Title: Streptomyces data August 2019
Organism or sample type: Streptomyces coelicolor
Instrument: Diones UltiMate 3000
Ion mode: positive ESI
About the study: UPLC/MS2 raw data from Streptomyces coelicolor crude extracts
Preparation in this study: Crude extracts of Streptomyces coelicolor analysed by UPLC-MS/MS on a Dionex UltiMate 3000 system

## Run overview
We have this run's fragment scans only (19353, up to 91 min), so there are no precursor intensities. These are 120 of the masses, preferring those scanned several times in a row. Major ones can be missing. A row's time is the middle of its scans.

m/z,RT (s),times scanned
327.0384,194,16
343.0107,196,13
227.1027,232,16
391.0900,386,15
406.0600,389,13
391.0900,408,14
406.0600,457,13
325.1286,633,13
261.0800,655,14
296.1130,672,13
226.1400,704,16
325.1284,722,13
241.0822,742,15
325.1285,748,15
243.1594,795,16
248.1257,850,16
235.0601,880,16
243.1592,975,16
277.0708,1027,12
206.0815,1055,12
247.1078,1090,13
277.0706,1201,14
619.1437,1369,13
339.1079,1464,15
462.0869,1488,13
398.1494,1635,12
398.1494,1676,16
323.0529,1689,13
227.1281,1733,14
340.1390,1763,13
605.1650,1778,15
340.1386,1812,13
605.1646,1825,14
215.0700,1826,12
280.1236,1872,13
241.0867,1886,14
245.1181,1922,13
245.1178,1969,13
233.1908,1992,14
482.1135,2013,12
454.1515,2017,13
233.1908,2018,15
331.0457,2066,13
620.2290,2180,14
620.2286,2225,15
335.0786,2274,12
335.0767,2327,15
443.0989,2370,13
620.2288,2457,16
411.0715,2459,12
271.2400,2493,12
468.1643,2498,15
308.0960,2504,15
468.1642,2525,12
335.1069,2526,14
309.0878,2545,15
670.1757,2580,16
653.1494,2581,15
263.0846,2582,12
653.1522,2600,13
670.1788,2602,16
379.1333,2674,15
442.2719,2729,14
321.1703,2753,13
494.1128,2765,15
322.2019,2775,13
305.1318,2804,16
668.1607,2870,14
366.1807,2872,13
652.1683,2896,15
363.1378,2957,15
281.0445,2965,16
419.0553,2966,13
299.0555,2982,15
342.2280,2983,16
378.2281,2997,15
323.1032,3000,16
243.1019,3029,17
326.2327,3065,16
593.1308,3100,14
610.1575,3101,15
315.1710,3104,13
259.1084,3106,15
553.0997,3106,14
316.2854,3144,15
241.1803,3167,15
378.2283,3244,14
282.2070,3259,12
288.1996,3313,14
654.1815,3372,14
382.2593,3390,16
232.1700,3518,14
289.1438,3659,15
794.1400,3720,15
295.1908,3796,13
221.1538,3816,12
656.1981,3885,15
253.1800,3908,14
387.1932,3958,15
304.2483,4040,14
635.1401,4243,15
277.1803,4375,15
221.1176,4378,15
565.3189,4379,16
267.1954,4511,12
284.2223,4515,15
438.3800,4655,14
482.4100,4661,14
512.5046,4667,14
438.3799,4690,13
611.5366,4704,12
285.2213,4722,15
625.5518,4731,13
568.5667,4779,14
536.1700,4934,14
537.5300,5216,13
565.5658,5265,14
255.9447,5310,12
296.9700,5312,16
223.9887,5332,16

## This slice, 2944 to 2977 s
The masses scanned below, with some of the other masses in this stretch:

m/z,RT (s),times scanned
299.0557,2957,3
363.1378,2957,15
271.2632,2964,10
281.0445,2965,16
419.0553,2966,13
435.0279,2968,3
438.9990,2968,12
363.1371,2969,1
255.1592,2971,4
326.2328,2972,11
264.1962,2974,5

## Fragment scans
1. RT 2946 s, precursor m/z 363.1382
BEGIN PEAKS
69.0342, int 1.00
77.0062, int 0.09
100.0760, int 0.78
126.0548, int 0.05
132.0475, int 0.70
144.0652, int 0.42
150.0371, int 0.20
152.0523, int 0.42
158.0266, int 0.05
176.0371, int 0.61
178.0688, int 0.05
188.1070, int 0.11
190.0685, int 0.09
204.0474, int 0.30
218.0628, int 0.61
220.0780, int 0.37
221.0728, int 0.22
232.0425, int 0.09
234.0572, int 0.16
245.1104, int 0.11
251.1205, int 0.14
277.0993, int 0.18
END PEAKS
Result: C18H23N2O4S+; most likely C18H22N2O4S as [M+H]+. No structure assigned. Confidence 0.93.
Fragment ions:
69.0342 = C4H5O+
77.0062 = C2H5OS+
100.0760 = C5H10NO+
126.0548 = C6H8NO2+
132.0475 = C5H10NOS+
144.0652 = C6H10NO3+
150.0371 = C8H8NS+
152.0523 = C8H10NS+
158.0266 = C6H8NO2S+
176.0371 = C6H10NO3S+
178.0688 = C10H12NS+
188.1070 = C12H14NO+
190.0685 = C11H12NS+
204.0474 = C11H10NOS+
218.0628 = C12H12NOS+
220.0780 = C12H14NOS+
221.0728 = C11H13N2OS+
232.0425 = C12H10NO2S+
234.0572 = C12H12NO2S+
245.1104 = C14H17N2S+
251.1205 = C13H19N2OS+
277.0993 = C14H17N2O2S+

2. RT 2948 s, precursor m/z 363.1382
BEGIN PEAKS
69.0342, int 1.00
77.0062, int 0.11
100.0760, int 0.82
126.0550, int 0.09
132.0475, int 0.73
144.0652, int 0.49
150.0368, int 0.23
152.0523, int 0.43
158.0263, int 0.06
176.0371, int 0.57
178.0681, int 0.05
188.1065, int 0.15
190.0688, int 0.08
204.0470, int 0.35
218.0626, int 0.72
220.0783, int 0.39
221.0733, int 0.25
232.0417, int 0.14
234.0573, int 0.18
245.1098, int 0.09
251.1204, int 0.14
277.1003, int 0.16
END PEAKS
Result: C18H23N2O4S+; most likely C18H22N2O4S as [M+H]+. No structure assigned. Confidence 0.93.
Fragment ions:
69.0342 = C4H5O+
77.0062 = C2H5OS+
100.0760 = C5H10NO+
126.0550 = C6H8NO2+
132.0475 = C5H10NOS+
144.0652 = C6H10NO3+
150.0368 = C8H8NS+
152.0523 = C8H10NS+
158.0263 = C6H8NO2S+
176.0371 = C6H10NO3S+
178.0681 = C10H12NS+
188.1065 = C12H14NO+
190.0688 = C11H12NS+
204.0470 = C11H10NOS+
218.0626 = C12H12NOS+
220.0783 = C12H14NOS+
221.0733 = C11H13N2OS+
232.0417 = C12H10NO2S+
234.0573 = C12H12NO2S+
245.1098 = C14H17N2S+
251.1204 = C13H19N2OS+
277.1003 = C14H17N2O2S+

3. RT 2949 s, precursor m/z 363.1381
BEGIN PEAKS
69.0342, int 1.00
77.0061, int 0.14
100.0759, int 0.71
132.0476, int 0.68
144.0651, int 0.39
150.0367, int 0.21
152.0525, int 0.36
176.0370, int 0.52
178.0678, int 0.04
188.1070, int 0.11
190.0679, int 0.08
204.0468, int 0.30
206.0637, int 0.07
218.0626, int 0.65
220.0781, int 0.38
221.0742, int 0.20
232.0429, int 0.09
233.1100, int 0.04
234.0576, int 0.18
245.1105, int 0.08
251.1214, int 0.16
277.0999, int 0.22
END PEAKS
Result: C18H23N2O4S+; most likely C18H22N2O4S as [M+H]+. No structure assigned. Confidence 0.93.
Fragment ions:
69.0342 = C4H5O+
77.0061 = C2H5OS+
100.0759 = C5H10NO+
132.0476 = C5H10NOS+
144.0651 = C6H10NO3+
150.0367 = C8H8NS+
152.0525 = C8H10NS+
176.0370 = C6H10NO3S+
178.0678 = C10H12NS+
188.1070 = C12H14NO+
190.0679 = C11H12NS+
204.0468 = C11H10NOS+
206.0637 = C11H12NOS+
218.0626 = C12H12NOS+
220.0781 = C12H14NOS+
221.0742 = C11H13N2OS+
232.0429 = C12H10NO2S+
233.1100 = C13H17N2S+
234.0576 = C12H12NO2S+
245.1105 = C14H17N2S+
251.1214 = C13H19N2OS+
277.0999 = C14H17N2O2S+

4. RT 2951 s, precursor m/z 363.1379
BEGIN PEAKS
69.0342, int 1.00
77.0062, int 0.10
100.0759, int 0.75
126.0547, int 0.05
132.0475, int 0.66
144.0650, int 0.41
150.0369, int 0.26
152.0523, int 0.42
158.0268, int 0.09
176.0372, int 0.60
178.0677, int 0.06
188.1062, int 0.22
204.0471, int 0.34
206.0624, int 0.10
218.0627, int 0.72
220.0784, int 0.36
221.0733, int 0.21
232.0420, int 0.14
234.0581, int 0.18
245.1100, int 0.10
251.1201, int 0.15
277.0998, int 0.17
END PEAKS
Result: C18H23N2O4S+; most likely C18H22N2O4S as [M+H]+. No structure assigned. Confidence 0.93.
Fragment ions:
69.0342 = C4H5O+
77.0062 = C2H5OS+
100.0759 = C5H10NO+
126.0547 = C6H8NO2+
132.0475 = C5H10NOS+
144.0650 = C6H10NO3+
150.0369 = C8H8NS+
152.0523 = C8H10NS+
158.0268 = C6H8NO2S+
176.0372 = C6H10NO3S+
178.0677 = C10H12NS+
188.1062 = C12H14NO+
204.0471 = C11H10NOS+
206.0624 = C11H12NOS+
218.0627 = C12H12NOS+
220.0784 = C12H14NOS+
221.0733 = C11H13N2OS+
232.0420 = C12H10NO2S+
234.0581 = C12H12NO2S+
245.1100 = C14H17N2S+
251.1201 = C13H19N2OS+
277.0998 = C14H17N2O2S+

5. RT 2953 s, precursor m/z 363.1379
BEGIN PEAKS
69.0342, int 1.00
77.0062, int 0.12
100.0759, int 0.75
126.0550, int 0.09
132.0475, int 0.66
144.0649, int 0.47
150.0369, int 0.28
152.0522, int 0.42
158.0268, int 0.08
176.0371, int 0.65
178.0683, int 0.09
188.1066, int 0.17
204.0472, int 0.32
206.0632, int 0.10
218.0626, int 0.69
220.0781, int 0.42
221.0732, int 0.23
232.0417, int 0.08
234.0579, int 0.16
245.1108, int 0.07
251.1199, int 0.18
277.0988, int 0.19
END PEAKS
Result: C18H23N2O4S+; most likely C18H22N2O4S as [M+H]+. No structure assigned. Confidence 0.93.
Fragment ions:
69.0342 = C4H5O+
77.0062 = C2H5OS+
100.0759 = C5H10NO+
126.0550 = C6H8NO2+
132.0475 = C5H10NOS+
144.0649 = C6H10NO3+
150.0369 = C8H8NS+
152.0522 = C8H10NS+
158.0268 = C6H8NO2S+
176.0371 = C6H10NO3S+
178.0683 = C10H12NS+
188.1066 = C12H14NO+
204.0472 = C11H10NOS+
206.0632 = C11H12NOS+
218.0626 = C12H12NOS+
220.0781 = C12H14NOS+
221.0732 = C11H13N2OS+
232.0417 = C12H10NO2S+
234.0579 = C12H12NO2S+
245.1108 = C14H17N2S+
251.1199 = C13H19N2OS+
277.0988 = C14H17N2O2S+

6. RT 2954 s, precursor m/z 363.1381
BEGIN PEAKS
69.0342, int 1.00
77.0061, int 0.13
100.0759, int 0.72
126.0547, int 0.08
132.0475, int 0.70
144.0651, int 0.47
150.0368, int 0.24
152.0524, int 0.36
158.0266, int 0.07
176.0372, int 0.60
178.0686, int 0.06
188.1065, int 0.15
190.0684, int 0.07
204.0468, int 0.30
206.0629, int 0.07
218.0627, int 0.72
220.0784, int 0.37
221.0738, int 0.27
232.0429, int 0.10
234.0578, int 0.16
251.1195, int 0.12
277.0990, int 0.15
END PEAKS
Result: C18H23N2O4S+; most likely C18H22N2O4S as [M+H]+. No structure assigned. Confidence 0.93.
Fragment ions:
69.0342 = C4H5O+
77.0061 = C2H5OS+
100.0759 = C5H10NO+
126.0547 = C6H8NO2+
132.0475 = C5H10NOS+
144.0651 = C6H10NO3+
150.0368 = C8H8NS+
152.0524 = C8H10NS+
158.0266 = C6H8NO2S+
176.0372 = C6H10NO3S+
178.0686 = C10H12NS+
188.1065 = C12H14NO+
190.0684 = C11H12NS+
204.0468 = C11H10NOS+
206.0629 = C11H12NOS+
218.0627 = C12H12NOS+
220.0784 = C12H14NOS+
221.0738 = C11H13N2OS+
232.0429 = C12H10NO2S+
234.0578 = C12H12NO2S+
251.1195 = C13H19N2OS+
277.0990 = C14H17N2O2S+

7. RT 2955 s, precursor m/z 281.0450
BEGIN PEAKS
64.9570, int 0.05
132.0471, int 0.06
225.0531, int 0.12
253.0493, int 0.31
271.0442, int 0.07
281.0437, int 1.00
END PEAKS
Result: Composition C16H9O5+; not identified further. Confidence 0.98.
Fragment ions:
225.0531 = C14H9O3+
253.0493 = C15H9O4+
281.0437 = C16H9O5+ precursor

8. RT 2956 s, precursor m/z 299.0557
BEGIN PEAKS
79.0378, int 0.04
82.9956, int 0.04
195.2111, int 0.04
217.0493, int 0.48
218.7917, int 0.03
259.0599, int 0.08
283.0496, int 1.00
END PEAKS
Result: Tentative composition C16H11O6+. This ion alone may not settle the call. Much of the strong signal is not assigned to this ion.

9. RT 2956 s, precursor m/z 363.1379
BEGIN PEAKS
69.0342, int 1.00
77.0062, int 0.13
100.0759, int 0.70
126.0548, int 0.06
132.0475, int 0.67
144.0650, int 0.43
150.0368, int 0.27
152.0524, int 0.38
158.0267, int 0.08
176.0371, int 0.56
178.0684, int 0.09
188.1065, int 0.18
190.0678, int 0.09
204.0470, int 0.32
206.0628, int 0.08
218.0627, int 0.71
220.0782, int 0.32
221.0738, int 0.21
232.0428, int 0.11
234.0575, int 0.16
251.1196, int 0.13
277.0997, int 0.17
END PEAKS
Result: C18H23N2O4S+; most likely C18H22N2O4S as [M+H]+. No structure assigned. Confidence 0.93.
Fragment ions:
69.0342 = C4H5O+
77.0062 = C2H5OS+
100.0759 = C5H10NO+
126.0548 = C6H8NO2+
132.0475 = C5H10NOS+
144.0650 = C6H10NO3+
150.0368 = C8H8NS+
152.0524 = C8H10NS+
158.0267 = C6H8NO2S+
176.0371 = C6H10NO3S+
178.0684 = C10H12NS+
188.1065 = C12H14NO+
190.0678 = C11H12NS+
204.0470 = C11H10NOS+
206.0628 = C11H12NOS+
218.0627 = C12H12NOS+
220.0782 = C12H14NOS+
221.0738 = C11H13N2OS+
232.0428 = C12H10NO2S+
234.0575 = C12H12NO2S+
251.1196 = C13H19N2OS+
277.0997 = C14H17N2O2S+

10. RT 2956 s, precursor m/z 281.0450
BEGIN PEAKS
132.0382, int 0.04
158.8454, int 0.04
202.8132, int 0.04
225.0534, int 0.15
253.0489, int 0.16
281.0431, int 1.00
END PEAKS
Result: C16H9O5+; most likely C16H8O5 as [M+H]+. No structure assigned. Confidence 0.74.
Fragment ions:
225.0534 = C14H9O3+
253.0489 = C15H9O4+
281.0431 = C16H9O5+ precursor

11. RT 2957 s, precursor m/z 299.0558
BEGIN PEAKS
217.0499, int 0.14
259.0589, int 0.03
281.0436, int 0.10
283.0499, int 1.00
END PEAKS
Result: Tentative composition C16H11O6+. This ion alone may not settle the call. Much of the strong signal is not assigned to this ion.

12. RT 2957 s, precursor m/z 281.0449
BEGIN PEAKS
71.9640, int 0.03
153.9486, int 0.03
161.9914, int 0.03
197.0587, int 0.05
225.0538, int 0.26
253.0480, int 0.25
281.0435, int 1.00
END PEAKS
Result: Composition C16H9O5+; not identified further. A better scan would help confirm this. Confidence 0.96.
Fragment ions:
197.0587 = C13H9O2+
225.0538 = C14H9O3+
253.0480 = C15H9O4+
281.0435 = C16H9O5+ precursor

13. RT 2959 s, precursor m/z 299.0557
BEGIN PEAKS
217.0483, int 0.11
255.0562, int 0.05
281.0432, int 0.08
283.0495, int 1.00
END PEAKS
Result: Tentative composition C16H11O6+. This ion alone may not settle the call. Much of the strong signal is not assigned to this ion.

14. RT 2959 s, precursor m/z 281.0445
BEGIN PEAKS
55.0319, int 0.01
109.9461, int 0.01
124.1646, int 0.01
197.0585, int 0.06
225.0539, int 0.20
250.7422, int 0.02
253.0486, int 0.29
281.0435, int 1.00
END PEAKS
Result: Composition C16H9O5+; not identified further. A better scan would help confirm this. Confidence 0.96.
Fragment ions:
197.0585 = C13H9O2+
225.0539 = C14H9O3+
253.0486 = C15H9O4+
281.0435 = C16H9O5+ precursor

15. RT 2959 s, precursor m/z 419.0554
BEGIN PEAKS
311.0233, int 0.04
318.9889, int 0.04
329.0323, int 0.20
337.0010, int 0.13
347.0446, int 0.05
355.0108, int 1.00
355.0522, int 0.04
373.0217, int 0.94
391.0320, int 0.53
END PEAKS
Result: No annotation.

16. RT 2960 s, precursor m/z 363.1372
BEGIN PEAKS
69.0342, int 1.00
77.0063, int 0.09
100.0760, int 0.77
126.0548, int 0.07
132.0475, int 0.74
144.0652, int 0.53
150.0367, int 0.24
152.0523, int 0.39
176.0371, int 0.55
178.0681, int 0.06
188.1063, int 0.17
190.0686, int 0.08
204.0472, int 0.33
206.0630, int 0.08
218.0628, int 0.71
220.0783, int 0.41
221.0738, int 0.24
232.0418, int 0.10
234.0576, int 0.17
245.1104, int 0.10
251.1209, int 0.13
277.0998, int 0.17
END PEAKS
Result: C18H23N2O4S+; most likely C18H22N2O4S as [M+H]+. No structure assigned. Confidence 0.93.
Fragment ions:
69.0342 = C4H5O+
77.0063 = C2H5OS+
100.0760 = C5H10NO+
126.0548 = C6H8NO2+
132.0475 = C5H10NOS+
144.0652 = C6H10NO3+
150.0367 = C8H8NS+
152.0523 = C8H10NS+
176.0371 = C6H10NO3S+
178.0681 = C10H12NS+
188.1063 = C12H14NO+
190.0686 = C11H12NS+
204.0472 = C11H10NOS+
206.0630 = C11H12NOS+
218.0628 = C12H12NOS+
220.0783 = C12H14NOS+
221.0738 = C11H13N2OS+
232.0418 = C12H10NO2S+
234.0576 = C12H12NO2S+
245.1104 = C14H17N2S+
251.1209 = C13H19N2OS+
277.0998 = C14H17N2O2S+

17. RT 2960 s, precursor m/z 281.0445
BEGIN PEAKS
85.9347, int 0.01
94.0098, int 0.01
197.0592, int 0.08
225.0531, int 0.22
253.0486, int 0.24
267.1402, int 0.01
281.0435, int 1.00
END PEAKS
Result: Composition C16H9O5+; not identified further. A better scan would help confirm this. Confidence 0.96.
Fragment ions:
197.0592 = C13H9O2+
225.0531 = C14H9O3+
253.0486 = C15H9O4+
281.0435 = C16H9O5+ precursor

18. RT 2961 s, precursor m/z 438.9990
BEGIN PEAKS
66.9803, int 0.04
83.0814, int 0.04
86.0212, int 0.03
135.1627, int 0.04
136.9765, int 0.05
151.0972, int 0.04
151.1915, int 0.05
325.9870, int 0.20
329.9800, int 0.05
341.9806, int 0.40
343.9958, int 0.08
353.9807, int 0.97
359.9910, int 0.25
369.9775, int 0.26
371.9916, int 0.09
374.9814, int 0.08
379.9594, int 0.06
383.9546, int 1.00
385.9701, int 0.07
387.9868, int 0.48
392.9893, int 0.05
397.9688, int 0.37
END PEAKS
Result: Likely inorganic or metal-containing ion. Confidence 0.80.

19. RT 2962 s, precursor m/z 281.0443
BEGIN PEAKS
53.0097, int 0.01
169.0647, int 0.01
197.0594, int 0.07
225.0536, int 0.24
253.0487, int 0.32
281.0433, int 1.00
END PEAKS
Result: Composition C16H9O5+; not identified further. A better scan would help confirm this. Confidence 0.95.
Fragment ions:
197.0594 = C13H9O2+
225.0536 = C14H9O3+
253.0487 = C15H9O4+
281.0433 = C16H9O5+ precursor

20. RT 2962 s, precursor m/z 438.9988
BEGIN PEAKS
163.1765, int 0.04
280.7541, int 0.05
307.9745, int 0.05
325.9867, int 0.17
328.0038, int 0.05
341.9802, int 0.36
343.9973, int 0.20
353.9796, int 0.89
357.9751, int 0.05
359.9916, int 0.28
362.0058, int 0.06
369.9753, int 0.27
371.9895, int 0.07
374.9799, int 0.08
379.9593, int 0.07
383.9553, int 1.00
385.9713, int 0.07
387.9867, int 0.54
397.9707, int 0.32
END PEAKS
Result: Likely inorganic or metal-containing ion. Confidence 0.80.

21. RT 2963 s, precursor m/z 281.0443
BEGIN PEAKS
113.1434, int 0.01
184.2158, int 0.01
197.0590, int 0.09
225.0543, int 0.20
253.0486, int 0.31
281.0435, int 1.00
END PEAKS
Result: Composition C16H9O5+; not identified further. A better scan would help confirm this. Confidence 0.95.
Fragment ions:
197.0590 = C13H9O2+
225.0543 = C14H9O3+
253.0486 = C15H9O4+
281.0435 = C16H9O5+ precursor

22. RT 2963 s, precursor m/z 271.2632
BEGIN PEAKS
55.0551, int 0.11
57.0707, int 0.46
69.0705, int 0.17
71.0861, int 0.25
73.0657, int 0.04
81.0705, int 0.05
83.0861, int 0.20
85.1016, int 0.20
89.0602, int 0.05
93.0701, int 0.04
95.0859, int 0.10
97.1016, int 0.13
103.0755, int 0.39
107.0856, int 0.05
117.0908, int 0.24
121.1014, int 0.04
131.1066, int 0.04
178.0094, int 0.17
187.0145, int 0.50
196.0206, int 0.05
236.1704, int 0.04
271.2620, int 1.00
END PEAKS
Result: C17H35O2+; most likely C17H34O2 as [M+H]+. No structure assigned. Confidence 0.95. Likely class: Fatty Acyls.
Fragment ions:
55.0551 = C4H7+
57.0707 = C4H9+
69.0705 = C5H9+
71.0861 = C5H11+
81.0705 = C6H9+
83.0861 = C6H11+
85.1016 = C6H13+
93.0701 = C7H9+
95.0859 = C7H11+
97.1016 = C7H13+
103.0755 = C5H11O2+
107.0856 = C8H11+
117.0908 = C6H13O2+
121.1014 = C9H13+
131.1066 = C7H15O2+
271.2620 = C17H35O2+ precursor
Ranked candidates for C17H34O2 [M+H]+:
Methyl hexadecanoate, CCCCCCCCCCCCCCCC(=O)OC, p=0.37
other, p=0.63

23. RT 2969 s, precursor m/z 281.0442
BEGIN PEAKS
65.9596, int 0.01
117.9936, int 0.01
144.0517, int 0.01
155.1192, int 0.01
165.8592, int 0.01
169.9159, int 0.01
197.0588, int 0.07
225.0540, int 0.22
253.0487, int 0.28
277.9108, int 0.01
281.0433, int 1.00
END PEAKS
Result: Tentative formulas, best first: C16H9O5+ 0.79; C8H13N2O7S+ 0.19. Top candidate: [M+H]+ of C16H8O5. Under C16H9O5+: fragments: 253.0487 C15H9O4+, 225.0540 C14H9O3+, 197.0588 C13H9O2+. Neutral losses: CO to 253.0487.

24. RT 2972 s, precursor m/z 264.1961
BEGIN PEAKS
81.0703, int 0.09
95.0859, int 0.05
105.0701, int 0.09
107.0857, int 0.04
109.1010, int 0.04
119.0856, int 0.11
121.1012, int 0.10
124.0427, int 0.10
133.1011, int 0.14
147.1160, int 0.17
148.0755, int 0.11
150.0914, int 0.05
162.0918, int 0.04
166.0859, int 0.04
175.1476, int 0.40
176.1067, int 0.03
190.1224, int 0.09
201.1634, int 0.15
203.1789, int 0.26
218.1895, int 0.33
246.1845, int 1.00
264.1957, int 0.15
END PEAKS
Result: C16H26NO2+; most likely C16H25NO2 as [M+H]+. No structure assigned. Confidence 0.86.
Fragment ions:
81.0703 = C6H9+
95.0859 = C7H11+
105.0701 = C8H9+
107.0857 = C8H11+
119.0856 = C9H11+
121.1012 = C9H13+
133.1011 = C10H13+
147.1160 = C11H15+
148.0755 = C9H10NO+
150.0914 = C9H12NO+
162.0918 = C10H12NO+
166.0859 = C9H12NO2+
175.1476 = C13H19+
190.1224 = C12H16NO+
201.1634 = C15H21+
203.1789 = C15H23+
218.1895 = C15H24N+
246.1845 = C16H24NO+
264.1957 = C16H26NO2+ precursor

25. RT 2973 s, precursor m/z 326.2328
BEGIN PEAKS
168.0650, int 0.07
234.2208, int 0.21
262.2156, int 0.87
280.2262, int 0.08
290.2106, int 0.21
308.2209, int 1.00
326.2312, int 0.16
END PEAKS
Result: C18H32NO4+; most likely C18H31NO4 as [M+H]+. No structure assigned. Confidence 0.85.
Fragment ions:
168.0650 = C8H10NO3+
234.2208 = C16H28N+
262.2156 = C17H28NO+
280.2262 = C17H30NO2+
290.2106 = C18H28NO2+
308.2209 = C18H30NO3+
326.2312 = C18H32NO4+ precursor

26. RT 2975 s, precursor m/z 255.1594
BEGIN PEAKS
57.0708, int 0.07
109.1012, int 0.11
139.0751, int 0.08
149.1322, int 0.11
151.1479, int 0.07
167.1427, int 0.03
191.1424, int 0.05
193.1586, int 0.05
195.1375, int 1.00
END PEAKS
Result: C14H23O4+; most likely C14H22O4 as [M+H]+. No structure assigned. Confidence 0.90.
Fragment ions:
57.0708 = C4H9+
109.1012 = C8H13+
139.0751 = C8H11O2+
149.1322 = C11H17+
151.1479 = C11H19+
191.1424 = C13H19O+
193.1586 = C13H21O+
195.1375 = C12H19O2+

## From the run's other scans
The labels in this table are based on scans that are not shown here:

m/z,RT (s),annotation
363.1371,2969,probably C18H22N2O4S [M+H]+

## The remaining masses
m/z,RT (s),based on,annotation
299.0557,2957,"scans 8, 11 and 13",tentatively C16H11O6+ (the spectrum may be mixed)
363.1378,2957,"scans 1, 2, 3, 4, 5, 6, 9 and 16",probably C18H22N2O4S [M+H]+
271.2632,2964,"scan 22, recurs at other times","probably C17H34O2 [M+H]+ (perhaps background, or a peak's tail)"
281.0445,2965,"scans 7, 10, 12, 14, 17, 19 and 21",probably C16H8O5 [M+H]+
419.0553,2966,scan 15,unlabelled
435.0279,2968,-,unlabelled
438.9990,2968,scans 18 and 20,probably an inorganic or metal-containing ion
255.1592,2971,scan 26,probably C14H22O4 [M+H]+
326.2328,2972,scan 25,probably C18H31NO4 [M+H]+
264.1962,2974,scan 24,probably C16H25NO2 [M+H]+